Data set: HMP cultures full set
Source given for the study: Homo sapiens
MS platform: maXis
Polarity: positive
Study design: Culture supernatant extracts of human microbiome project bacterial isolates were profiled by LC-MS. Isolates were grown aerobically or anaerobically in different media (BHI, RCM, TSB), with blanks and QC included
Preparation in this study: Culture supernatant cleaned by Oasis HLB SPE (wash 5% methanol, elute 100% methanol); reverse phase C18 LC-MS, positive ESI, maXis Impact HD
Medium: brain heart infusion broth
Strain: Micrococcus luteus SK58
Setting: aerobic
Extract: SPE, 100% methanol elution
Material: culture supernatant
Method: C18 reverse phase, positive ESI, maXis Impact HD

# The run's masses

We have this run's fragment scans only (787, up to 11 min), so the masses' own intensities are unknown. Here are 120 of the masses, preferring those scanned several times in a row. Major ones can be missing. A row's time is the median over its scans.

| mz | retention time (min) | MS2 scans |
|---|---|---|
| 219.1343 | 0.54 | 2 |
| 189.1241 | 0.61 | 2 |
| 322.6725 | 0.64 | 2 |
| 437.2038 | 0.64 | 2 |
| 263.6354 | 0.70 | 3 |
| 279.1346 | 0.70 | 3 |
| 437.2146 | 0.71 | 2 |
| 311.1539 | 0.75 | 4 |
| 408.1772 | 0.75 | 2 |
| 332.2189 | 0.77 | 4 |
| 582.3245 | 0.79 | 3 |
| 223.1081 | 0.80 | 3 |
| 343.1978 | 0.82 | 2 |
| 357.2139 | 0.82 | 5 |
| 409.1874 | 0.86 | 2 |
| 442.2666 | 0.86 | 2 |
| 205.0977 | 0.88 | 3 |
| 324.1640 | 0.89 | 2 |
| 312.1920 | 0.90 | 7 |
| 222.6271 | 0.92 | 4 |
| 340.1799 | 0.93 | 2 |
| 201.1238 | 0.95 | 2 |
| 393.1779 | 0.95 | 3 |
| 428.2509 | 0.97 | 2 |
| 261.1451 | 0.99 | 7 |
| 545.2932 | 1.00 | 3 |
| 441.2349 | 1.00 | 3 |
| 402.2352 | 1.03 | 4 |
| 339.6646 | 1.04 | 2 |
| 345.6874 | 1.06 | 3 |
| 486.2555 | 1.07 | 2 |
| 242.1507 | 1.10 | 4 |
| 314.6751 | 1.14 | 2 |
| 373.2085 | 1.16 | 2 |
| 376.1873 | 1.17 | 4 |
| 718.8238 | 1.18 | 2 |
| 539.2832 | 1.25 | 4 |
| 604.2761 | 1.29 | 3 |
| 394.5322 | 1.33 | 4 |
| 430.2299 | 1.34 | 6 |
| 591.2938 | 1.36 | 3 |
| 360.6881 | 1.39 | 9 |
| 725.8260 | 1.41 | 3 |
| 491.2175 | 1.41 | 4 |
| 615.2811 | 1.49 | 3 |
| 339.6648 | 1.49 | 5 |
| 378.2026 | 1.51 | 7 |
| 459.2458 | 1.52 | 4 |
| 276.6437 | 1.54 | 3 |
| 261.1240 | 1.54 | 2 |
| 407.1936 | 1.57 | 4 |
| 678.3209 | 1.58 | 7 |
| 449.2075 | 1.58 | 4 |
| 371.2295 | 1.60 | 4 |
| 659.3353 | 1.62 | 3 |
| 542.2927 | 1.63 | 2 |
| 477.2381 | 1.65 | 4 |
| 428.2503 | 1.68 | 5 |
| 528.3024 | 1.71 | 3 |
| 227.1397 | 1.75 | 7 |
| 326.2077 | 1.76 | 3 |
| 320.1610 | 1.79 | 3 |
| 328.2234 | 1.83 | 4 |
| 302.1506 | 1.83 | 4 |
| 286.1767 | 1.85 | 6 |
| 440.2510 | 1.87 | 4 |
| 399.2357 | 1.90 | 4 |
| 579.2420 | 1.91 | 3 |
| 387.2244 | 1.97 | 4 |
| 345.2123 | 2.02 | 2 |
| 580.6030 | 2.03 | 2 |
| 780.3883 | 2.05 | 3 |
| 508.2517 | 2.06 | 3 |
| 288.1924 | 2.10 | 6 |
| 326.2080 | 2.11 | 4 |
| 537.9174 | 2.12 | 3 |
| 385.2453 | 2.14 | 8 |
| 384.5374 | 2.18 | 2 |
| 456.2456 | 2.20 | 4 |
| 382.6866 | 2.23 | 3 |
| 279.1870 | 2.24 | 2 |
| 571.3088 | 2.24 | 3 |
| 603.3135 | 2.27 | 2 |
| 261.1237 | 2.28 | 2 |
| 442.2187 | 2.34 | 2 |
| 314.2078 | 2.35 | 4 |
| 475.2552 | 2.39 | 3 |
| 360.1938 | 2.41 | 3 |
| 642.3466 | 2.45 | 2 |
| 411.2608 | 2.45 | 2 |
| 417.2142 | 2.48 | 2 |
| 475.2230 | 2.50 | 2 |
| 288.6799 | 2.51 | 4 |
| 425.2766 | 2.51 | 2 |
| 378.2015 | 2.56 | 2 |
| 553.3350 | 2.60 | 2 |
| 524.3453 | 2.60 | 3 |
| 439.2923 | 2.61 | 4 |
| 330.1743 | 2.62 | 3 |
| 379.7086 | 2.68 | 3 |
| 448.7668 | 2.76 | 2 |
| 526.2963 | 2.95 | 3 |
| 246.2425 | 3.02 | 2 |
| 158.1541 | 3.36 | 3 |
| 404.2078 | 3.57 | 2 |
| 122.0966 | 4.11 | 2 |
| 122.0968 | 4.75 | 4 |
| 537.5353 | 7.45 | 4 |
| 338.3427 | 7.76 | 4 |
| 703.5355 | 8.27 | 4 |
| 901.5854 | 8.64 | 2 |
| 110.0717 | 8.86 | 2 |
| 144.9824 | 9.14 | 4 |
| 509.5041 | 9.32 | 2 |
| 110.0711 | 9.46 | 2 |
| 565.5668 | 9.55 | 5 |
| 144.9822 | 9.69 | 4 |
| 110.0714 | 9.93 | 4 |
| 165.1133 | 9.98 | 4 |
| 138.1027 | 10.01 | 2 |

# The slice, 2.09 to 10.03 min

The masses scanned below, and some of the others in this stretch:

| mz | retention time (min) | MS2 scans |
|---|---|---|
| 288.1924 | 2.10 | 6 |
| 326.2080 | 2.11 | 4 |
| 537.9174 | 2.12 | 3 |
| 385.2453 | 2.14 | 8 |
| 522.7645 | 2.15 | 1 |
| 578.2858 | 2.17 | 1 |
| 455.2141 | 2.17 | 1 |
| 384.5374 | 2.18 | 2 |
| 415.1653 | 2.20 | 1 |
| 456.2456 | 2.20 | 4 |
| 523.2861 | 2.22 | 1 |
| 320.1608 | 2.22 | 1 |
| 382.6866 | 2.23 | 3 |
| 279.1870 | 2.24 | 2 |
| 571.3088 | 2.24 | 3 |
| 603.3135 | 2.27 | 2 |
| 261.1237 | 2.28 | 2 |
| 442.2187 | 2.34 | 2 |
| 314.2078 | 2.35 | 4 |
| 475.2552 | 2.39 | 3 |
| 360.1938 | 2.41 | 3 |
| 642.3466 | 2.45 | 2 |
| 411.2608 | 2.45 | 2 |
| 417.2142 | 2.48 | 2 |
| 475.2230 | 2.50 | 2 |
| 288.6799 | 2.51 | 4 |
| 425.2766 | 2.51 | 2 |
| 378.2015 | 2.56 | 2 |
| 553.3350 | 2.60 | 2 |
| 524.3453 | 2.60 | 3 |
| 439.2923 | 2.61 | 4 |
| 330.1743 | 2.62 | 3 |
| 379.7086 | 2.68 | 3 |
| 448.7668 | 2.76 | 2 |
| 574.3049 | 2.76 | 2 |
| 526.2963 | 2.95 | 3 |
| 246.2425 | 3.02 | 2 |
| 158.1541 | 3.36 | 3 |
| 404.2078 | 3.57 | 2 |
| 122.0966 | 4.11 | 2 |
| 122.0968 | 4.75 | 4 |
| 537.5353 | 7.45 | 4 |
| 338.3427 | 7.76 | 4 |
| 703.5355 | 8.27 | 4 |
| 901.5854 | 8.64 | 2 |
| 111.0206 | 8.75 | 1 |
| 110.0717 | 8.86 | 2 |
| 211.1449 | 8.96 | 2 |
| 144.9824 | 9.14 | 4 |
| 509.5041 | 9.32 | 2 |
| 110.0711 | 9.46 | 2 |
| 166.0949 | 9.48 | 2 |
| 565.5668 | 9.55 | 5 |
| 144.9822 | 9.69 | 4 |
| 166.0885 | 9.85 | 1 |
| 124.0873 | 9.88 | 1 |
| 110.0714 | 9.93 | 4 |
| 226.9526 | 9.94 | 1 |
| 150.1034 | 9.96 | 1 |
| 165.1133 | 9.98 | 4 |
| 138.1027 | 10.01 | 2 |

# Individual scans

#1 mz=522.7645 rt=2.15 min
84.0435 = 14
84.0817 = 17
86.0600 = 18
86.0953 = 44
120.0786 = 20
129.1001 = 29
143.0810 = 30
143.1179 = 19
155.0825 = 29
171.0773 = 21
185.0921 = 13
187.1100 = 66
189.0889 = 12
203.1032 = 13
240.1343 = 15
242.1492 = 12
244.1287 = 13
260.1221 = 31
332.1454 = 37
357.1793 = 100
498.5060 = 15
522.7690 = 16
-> Small ions: 86.0953 C5H12N+, 86.0600 C4H8NO+, 84.0817 C5H10N+. Often a marker: 86.0953 (leucine or isoleucine immonium), 84.0817 (lysine or pipecolate immonium); isomers are possible.

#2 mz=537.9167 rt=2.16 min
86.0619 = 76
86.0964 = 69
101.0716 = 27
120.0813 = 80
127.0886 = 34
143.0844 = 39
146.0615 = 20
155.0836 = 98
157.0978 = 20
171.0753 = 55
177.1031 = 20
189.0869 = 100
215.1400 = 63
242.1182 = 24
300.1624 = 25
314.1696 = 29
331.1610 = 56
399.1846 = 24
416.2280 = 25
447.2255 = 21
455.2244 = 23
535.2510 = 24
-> Small ions: 120.0813 C8H10N+, 101.0716 C4H9N2O+, 86.0964 C5H12N+. Often a marker: 120.0813 (phenylalanine immonium), 86.0964 (leucine or isoleucine immonium); isomers are possible.

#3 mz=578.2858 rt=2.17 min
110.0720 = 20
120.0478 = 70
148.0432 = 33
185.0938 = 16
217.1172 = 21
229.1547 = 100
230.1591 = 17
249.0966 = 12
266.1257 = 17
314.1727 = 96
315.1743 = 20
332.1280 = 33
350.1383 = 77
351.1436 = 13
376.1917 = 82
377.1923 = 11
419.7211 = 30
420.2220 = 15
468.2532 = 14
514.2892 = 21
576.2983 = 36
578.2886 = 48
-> Ion C24H44N5O9S+, likely [M+H]+ of C24H43N5O9S; structure open. Estimated probability 0.83.
Candidates for C24H43N5O9S [M+H]+, with the chance of each:
  CC(C)CC(NC(=O)C1CCCN1C(=O)C(CCS(C)=O)NC(=O)C(NC(=O)C(N)C(C)O)C(C)O)C(=O)O (in silico), p=7%
  CCC(C)C(NC(=O)C1CCCN1C(=O)C(CCS(C)=O)NC(=O)C(NC(=O)C(N)C(C)O)C(C)O)C(=O)O (in silico), p=3%
  other, p=90%

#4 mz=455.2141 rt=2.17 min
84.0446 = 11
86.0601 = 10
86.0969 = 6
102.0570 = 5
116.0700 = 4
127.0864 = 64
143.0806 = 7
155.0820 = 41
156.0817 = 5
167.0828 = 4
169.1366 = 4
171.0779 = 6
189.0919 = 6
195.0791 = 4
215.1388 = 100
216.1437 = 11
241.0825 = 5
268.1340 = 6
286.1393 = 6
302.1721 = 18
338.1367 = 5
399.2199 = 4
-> Tentative composition C20H31N4O8+. Estimated probability 0.55.
Candidates for C20H30N4O8 [M+H]+, with the chance of each:
  CC(C)C(NC(=O)C1CCCN1C(=O)C(CCC(=O)O)NC(=O)C1CCC(=O)N1)C(=O)O (in silico), p=11%
  other, p=89%

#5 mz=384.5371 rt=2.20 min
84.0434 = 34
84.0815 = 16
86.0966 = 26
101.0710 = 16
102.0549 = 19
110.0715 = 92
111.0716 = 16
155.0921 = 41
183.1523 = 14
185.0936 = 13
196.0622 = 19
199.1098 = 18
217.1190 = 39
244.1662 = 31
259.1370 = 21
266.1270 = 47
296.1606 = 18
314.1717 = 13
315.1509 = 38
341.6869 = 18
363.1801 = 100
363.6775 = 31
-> Small ions: 102.0549 C4H8NO2+, 101.0710 C4H9N2O+, 86.0966 C5H12N+, 84.0815 C5H10N+. Often a marker: 86.0966 (leucine or isoleucine immonium), 84.0815 (lysine or pipecolate immonium); isomers are possible.

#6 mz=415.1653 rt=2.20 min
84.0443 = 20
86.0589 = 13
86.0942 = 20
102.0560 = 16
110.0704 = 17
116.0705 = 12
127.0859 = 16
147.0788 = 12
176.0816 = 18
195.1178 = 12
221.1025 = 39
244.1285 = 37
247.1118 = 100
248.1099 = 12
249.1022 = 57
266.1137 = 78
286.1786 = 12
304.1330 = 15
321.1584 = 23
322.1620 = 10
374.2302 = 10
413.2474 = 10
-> Tentative composition C17H27N4O6S+. Estimated probability 0.79.
Candidates, with the chance of each:
  CSCCC(NC(=O)C1CCCN1C(=O)CNC(=O)C1CCC(=O)N1)C(=O)O as [M+H]+ (in silico), p=5%
  CSCCC(NC(=O)C1CCCN1C(=O)CNC(=O)C(N)CCC(=O)O)C(=O)O as [M+H-H2O]+ (in silico), p=5%
  other, p=90%

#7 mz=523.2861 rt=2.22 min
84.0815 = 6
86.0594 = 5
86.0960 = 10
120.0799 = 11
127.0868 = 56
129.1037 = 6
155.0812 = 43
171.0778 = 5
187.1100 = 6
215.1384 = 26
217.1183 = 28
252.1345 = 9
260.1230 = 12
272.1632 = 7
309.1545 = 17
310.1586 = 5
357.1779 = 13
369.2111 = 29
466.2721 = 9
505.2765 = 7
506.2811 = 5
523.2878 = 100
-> Ion C24H39N6O7+, likely [M+H]+ of C24H38N6O7; structure open. A better scan would help confirm this. Estimated probability 0.78.
Candidates for C24H38N6O7 [M+H]+, with the chance of each:
  CC(C)C(NC(=O)C1CCCN1C(=O)CNC(=O)C1CCCN1C(=O)C1CCCN1C(=O)CN)C(=O)O (in silico), p=10%
  other, p=90%

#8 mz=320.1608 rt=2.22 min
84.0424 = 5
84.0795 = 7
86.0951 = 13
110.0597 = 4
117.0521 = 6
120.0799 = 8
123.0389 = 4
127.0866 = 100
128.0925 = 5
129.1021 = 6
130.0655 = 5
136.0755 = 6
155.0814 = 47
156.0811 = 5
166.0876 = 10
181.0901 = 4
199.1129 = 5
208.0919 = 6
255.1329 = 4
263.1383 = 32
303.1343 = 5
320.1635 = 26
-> Likely Gly-Pro-Phe, NCC(=O)N1CCCC1C(=O)NC(Cc1ccccc1)C(=O)O or a close isomer (C16H21N3O4, [M+H]+). Estimated probability 0.70. Likely class: Polypeptides.

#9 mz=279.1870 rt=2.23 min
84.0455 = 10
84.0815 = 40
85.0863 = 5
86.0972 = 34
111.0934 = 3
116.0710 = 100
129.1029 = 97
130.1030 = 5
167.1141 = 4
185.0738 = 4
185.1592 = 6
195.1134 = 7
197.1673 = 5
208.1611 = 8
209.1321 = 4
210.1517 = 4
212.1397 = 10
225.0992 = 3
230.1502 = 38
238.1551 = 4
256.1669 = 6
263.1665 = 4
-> Tentative composition C19H23N2+. A better scan would help confirm this. Much of the strong signal is not assigned to this ion.

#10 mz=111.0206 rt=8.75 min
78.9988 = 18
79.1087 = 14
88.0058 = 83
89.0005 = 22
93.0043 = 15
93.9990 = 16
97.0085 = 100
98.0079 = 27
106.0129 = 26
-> Tentative composition C2H8O3P+. A better scan would help confirm this. Much of the strong signal is not assigned to this ion.

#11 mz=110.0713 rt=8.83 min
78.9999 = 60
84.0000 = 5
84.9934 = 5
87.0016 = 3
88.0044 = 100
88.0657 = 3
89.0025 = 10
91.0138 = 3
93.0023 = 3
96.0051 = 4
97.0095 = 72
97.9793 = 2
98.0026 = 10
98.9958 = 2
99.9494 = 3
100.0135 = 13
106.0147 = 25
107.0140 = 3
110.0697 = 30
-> Ion formula C5H8N3+; adduct and structure open. A better scan would help confirm this. Much of the strong signal is not assigned to this ion.

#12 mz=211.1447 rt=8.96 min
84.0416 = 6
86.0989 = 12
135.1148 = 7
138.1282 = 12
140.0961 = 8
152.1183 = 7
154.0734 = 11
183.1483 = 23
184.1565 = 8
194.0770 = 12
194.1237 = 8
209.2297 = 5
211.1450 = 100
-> Ion C11H19N2O2+, likely [M+H]+ of C11H18N2O2; structure open.

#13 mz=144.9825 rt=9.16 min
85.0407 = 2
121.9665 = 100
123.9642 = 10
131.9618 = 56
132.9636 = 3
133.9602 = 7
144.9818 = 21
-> Likely inorganic or metal-containing ion. Estimated probability 0.80.

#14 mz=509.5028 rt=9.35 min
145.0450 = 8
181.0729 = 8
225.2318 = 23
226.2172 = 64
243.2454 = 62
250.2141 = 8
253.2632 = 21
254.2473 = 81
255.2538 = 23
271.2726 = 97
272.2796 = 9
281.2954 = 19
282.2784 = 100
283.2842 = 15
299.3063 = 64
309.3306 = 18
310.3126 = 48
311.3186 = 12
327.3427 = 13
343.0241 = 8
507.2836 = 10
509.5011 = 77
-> Likely N-[2-(tetradecanoylamino)ethyl]hexadecanamide, CCCCCCCCCCCCCCCC(=O)NCCNC(=O)CCCCCCCCCCCCC or a close isomer (C32H64N2O2, [M+H]+). Estimated probability 0.72.

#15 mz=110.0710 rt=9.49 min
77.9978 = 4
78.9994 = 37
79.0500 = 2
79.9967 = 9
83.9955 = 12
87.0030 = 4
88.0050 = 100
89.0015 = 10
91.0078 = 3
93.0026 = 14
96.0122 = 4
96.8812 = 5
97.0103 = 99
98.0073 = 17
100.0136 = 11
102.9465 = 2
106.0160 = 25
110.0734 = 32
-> Ion formula C5H8N3+; adduct and structure open. A better scan would help confirm this. Much of the strong signal is not assigned to this ion.

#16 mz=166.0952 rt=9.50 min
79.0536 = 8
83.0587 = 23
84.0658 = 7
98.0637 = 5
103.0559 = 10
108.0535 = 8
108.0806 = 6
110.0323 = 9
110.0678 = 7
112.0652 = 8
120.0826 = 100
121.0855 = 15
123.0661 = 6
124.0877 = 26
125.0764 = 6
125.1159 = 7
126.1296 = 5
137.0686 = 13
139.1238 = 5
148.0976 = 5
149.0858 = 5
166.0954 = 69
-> Not annotated.

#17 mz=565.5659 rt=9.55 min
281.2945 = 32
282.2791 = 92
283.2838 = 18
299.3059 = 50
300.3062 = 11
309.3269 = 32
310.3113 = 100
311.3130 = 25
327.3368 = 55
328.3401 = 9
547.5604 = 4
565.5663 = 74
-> Likely N-[2-(hexadecanoylamino)ethyl]octadecanamide, CCCCCCCCCCCCCCCCCC(=O)NCCNC(=O)CCCCCCCCCCCCCCC or a close isomer (C36H72N2O2, [M+H]+). Estimated probability 0.73. Likely class: Fatty Acyls.

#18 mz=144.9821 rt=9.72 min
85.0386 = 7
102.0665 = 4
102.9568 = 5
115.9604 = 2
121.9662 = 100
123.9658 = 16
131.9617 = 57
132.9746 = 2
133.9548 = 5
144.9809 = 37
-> Likely inorganic or metal-containing ion. Estimated probability 0.80.

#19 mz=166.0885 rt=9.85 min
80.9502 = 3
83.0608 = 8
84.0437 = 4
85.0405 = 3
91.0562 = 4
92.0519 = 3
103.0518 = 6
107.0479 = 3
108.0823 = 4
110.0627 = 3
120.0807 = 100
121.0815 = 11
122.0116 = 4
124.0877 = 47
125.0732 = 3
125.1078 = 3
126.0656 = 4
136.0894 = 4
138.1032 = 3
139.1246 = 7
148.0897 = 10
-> Tentative composition C6H16NO2S+. A better scan would help confirm this.

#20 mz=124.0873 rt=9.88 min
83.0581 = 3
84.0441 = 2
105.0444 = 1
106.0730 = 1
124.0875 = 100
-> Tentative composition C6H10N3+. A better scan would help confirm this.

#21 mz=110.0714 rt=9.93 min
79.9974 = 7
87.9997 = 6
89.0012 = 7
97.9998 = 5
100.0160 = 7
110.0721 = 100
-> Ion C5H8N3+, likely [M+H]+ of C5H7N3; structure open.

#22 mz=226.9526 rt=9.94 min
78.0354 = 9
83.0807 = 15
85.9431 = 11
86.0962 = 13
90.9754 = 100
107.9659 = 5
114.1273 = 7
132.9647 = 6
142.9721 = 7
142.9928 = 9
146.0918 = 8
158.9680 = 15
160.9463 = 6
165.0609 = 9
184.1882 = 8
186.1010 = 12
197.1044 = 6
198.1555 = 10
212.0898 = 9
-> Likely salt cluster ion. A better scan would help confirm this. Estimated probability 0.95.

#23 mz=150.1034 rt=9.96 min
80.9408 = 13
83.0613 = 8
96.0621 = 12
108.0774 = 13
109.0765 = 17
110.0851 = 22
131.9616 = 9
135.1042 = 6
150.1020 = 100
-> Tentative composition C8H12N3+. A better scan would help confirm this.

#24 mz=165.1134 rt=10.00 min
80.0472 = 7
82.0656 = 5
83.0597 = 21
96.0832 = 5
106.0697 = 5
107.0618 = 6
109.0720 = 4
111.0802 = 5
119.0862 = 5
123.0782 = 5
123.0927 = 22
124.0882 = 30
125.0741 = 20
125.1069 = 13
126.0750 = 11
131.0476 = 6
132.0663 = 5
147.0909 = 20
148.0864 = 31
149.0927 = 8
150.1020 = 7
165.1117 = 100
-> Possibly a dimer of the ion at 83.0597. Formula candidates: C8H13N4+ 0.95. Neutral losses: NH3 to 148.0864. Small ions: 123.0927 C7H11N2+, 82.0656 C5H8N+.

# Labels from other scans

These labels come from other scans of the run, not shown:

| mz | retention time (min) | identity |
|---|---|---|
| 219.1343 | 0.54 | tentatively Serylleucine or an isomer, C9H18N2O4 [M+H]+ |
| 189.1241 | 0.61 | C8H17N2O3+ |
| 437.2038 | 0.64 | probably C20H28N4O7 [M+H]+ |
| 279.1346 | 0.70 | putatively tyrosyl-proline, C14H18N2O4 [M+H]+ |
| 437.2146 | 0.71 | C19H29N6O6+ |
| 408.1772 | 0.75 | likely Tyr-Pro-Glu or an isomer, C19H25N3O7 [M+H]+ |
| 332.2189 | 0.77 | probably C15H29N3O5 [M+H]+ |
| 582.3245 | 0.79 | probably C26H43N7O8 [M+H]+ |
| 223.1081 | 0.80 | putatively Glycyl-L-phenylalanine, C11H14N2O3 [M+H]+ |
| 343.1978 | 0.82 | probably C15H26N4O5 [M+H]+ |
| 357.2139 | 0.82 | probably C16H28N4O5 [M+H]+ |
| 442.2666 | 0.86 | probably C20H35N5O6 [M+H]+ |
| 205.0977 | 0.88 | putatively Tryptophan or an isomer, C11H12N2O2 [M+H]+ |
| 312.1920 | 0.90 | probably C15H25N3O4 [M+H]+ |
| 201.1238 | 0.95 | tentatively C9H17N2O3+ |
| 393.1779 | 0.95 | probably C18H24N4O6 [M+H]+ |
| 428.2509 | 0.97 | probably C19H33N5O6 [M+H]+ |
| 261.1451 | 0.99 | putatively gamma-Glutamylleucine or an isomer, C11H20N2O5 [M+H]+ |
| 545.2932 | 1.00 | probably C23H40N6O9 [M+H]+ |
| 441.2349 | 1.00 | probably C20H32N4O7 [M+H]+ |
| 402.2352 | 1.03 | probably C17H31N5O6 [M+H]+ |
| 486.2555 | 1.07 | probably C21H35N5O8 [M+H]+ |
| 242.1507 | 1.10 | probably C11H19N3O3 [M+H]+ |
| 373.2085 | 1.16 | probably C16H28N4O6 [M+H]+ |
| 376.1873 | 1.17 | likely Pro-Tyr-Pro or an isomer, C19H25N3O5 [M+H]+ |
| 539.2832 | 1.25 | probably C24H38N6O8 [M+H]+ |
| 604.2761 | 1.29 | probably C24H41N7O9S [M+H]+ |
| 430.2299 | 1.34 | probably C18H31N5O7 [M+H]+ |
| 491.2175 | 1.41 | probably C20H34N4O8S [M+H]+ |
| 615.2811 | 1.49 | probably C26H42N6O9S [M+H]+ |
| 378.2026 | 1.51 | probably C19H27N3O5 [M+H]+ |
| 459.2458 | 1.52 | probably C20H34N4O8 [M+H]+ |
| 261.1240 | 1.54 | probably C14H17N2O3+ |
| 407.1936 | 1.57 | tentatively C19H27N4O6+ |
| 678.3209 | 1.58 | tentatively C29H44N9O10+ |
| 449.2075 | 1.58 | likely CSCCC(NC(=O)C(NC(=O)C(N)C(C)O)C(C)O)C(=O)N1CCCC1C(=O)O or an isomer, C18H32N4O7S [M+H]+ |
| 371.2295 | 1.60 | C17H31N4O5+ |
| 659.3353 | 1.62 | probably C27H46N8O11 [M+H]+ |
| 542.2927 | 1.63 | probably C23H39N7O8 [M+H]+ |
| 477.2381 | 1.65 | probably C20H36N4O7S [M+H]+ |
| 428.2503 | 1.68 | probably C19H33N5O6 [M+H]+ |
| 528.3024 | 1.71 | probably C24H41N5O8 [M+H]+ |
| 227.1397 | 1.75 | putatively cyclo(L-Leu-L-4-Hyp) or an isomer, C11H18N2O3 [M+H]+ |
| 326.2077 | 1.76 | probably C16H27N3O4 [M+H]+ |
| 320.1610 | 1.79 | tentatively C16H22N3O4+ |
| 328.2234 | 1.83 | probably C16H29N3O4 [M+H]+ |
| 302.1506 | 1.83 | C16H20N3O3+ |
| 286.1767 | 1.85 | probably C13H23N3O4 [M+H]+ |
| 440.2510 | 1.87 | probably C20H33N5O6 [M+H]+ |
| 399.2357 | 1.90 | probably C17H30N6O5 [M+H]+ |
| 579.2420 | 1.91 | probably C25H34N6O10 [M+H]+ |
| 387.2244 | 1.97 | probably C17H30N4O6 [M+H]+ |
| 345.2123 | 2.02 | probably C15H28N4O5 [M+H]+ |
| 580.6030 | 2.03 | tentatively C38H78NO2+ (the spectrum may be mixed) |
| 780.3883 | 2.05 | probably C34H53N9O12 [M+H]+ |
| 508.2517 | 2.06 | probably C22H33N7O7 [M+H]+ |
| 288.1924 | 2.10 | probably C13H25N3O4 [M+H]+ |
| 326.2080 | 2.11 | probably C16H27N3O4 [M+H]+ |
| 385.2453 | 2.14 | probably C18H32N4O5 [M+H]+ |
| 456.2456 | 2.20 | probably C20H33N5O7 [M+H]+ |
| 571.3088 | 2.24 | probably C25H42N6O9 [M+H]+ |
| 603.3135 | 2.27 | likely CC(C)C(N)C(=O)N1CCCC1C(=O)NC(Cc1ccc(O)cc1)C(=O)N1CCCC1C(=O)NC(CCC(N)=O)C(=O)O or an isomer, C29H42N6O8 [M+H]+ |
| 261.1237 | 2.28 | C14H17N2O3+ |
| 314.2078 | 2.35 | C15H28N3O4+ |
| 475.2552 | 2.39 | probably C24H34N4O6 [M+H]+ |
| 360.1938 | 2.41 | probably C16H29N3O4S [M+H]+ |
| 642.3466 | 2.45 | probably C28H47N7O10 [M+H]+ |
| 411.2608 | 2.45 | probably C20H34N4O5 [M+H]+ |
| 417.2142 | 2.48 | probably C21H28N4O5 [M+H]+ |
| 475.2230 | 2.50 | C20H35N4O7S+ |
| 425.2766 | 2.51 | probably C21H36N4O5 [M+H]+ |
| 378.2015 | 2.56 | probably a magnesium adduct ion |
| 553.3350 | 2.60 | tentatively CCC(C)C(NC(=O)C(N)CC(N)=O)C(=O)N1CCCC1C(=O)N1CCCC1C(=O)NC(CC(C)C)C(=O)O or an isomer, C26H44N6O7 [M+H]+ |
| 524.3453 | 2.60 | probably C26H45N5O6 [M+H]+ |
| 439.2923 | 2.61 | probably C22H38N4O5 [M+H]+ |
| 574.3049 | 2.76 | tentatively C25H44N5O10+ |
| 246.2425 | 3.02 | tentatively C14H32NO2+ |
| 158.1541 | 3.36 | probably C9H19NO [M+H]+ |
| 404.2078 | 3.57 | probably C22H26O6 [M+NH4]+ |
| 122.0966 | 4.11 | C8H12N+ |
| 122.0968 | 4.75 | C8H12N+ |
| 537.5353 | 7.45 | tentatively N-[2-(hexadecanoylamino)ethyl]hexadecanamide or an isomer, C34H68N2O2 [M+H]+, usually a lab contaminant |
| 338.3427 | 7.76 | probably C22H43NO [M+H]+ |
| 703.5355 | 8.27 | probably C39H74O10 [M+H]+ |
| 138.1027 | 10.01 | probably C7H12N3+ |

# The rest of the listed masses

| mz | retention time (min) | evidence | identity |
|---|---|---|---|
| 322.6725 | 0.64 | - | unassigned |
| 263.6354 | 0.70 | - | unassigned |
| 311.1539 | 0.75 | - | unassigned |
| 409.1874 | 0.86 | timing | probably [2M+H]+ of the molecule that gives 205.0977 (putatively Tryptophan or an isomer) |
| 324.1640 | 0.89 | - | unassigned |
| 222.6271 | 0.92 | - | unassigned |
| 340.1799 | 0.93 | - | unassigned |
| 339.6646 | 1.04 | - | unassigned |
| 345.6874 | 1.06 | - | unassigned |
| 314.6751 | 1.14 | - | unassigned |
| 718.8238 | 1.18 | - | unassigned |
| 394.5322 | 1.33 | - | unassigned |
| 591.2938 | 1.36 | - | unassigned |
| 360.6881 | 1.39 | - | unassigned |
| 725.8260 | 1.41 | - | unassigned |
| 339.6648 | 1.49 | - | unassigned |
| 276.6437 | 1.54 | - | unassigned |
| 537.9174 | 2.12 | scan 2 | unassigned |
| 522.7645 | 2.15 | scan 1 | unassigned |
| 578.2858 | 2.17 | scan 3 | probably C24H43N5O9S [M+H]+ |
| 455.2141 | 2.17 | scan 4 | tentatively C20H31N4O8+ |
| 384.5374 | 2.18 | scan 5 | unassigned |
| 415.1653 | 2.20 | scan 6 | tentatively C17H27N4O6S+ |
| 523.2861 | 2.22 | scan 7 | probably C24H38N6O7 [M+H]+ |
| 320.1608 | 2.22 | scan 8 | likely Gly-Pro-Phe or an isomer, C16H21N3O4 [M+H]+ |
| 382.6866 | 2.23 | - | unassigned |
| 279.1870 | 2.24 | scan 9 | tentatively C19H23N2+ (the spectrum may be mixed) |
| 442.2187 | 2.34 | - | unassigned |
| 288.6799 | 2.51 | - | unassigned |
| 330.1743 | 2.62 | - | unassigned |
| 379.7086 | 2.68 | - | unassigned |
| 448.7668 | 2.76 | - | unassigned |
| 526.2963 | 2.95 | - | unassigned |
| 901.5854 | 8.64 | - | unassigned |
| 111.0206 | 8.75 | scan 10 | tentatively C2H8O3P+ (the spectrum may be mixed) |
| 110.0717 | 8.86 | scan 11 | probably C5H8N3+ (the spectrum may be mixed) |
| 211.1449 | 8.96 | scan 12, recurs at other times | probably C11H18N2O2 [M+H]+ (perhaps background, or a peak's tail) |
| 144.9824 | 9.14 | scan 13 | probably an inorganic or metal-containing ion |
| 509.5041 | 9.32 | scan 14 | likely N-[2-(tetradecanoylamino)ethyl]hexadecanamide or an isomer, C32H64N2O2 [M+H]+, usually a lab contaminant |
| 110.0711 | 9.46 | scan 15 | probably C5H8N3+ (the spectrum may be mixed) |
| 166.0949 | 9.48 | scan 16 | unassigned |
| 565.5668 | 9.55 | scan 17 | likely N-[2-(hexadecanoylamino)ethyl]octadecanamide or an isomer, C36H72N2O2 [M+H]+, usually a lab contaminant |
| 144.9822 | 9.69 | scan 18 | probably an inorganic or metal-containing ion |
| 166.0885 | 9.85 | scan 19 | tentatively C6H16NO2S+ |
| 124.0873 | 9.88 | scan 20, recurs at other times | tentatively C6H10N3+ (perhaps background, or a peak's tail) |
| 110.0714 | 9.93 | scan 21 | probably C5H7N3 [M+H]+ |
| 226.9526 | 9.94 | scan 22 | probably a salt cluster ion |
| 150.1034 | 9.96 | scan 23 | tentatively C8H12N3+ |
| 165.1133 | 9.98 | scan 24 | unassigned |

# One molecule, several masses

- At 0.88 min, 2 masses probably come from one molecule, putatively Tryptophan or an isomer (C11H12N2O2): 205.0977 [M+H]+ and 409.1874 [2M+H]+.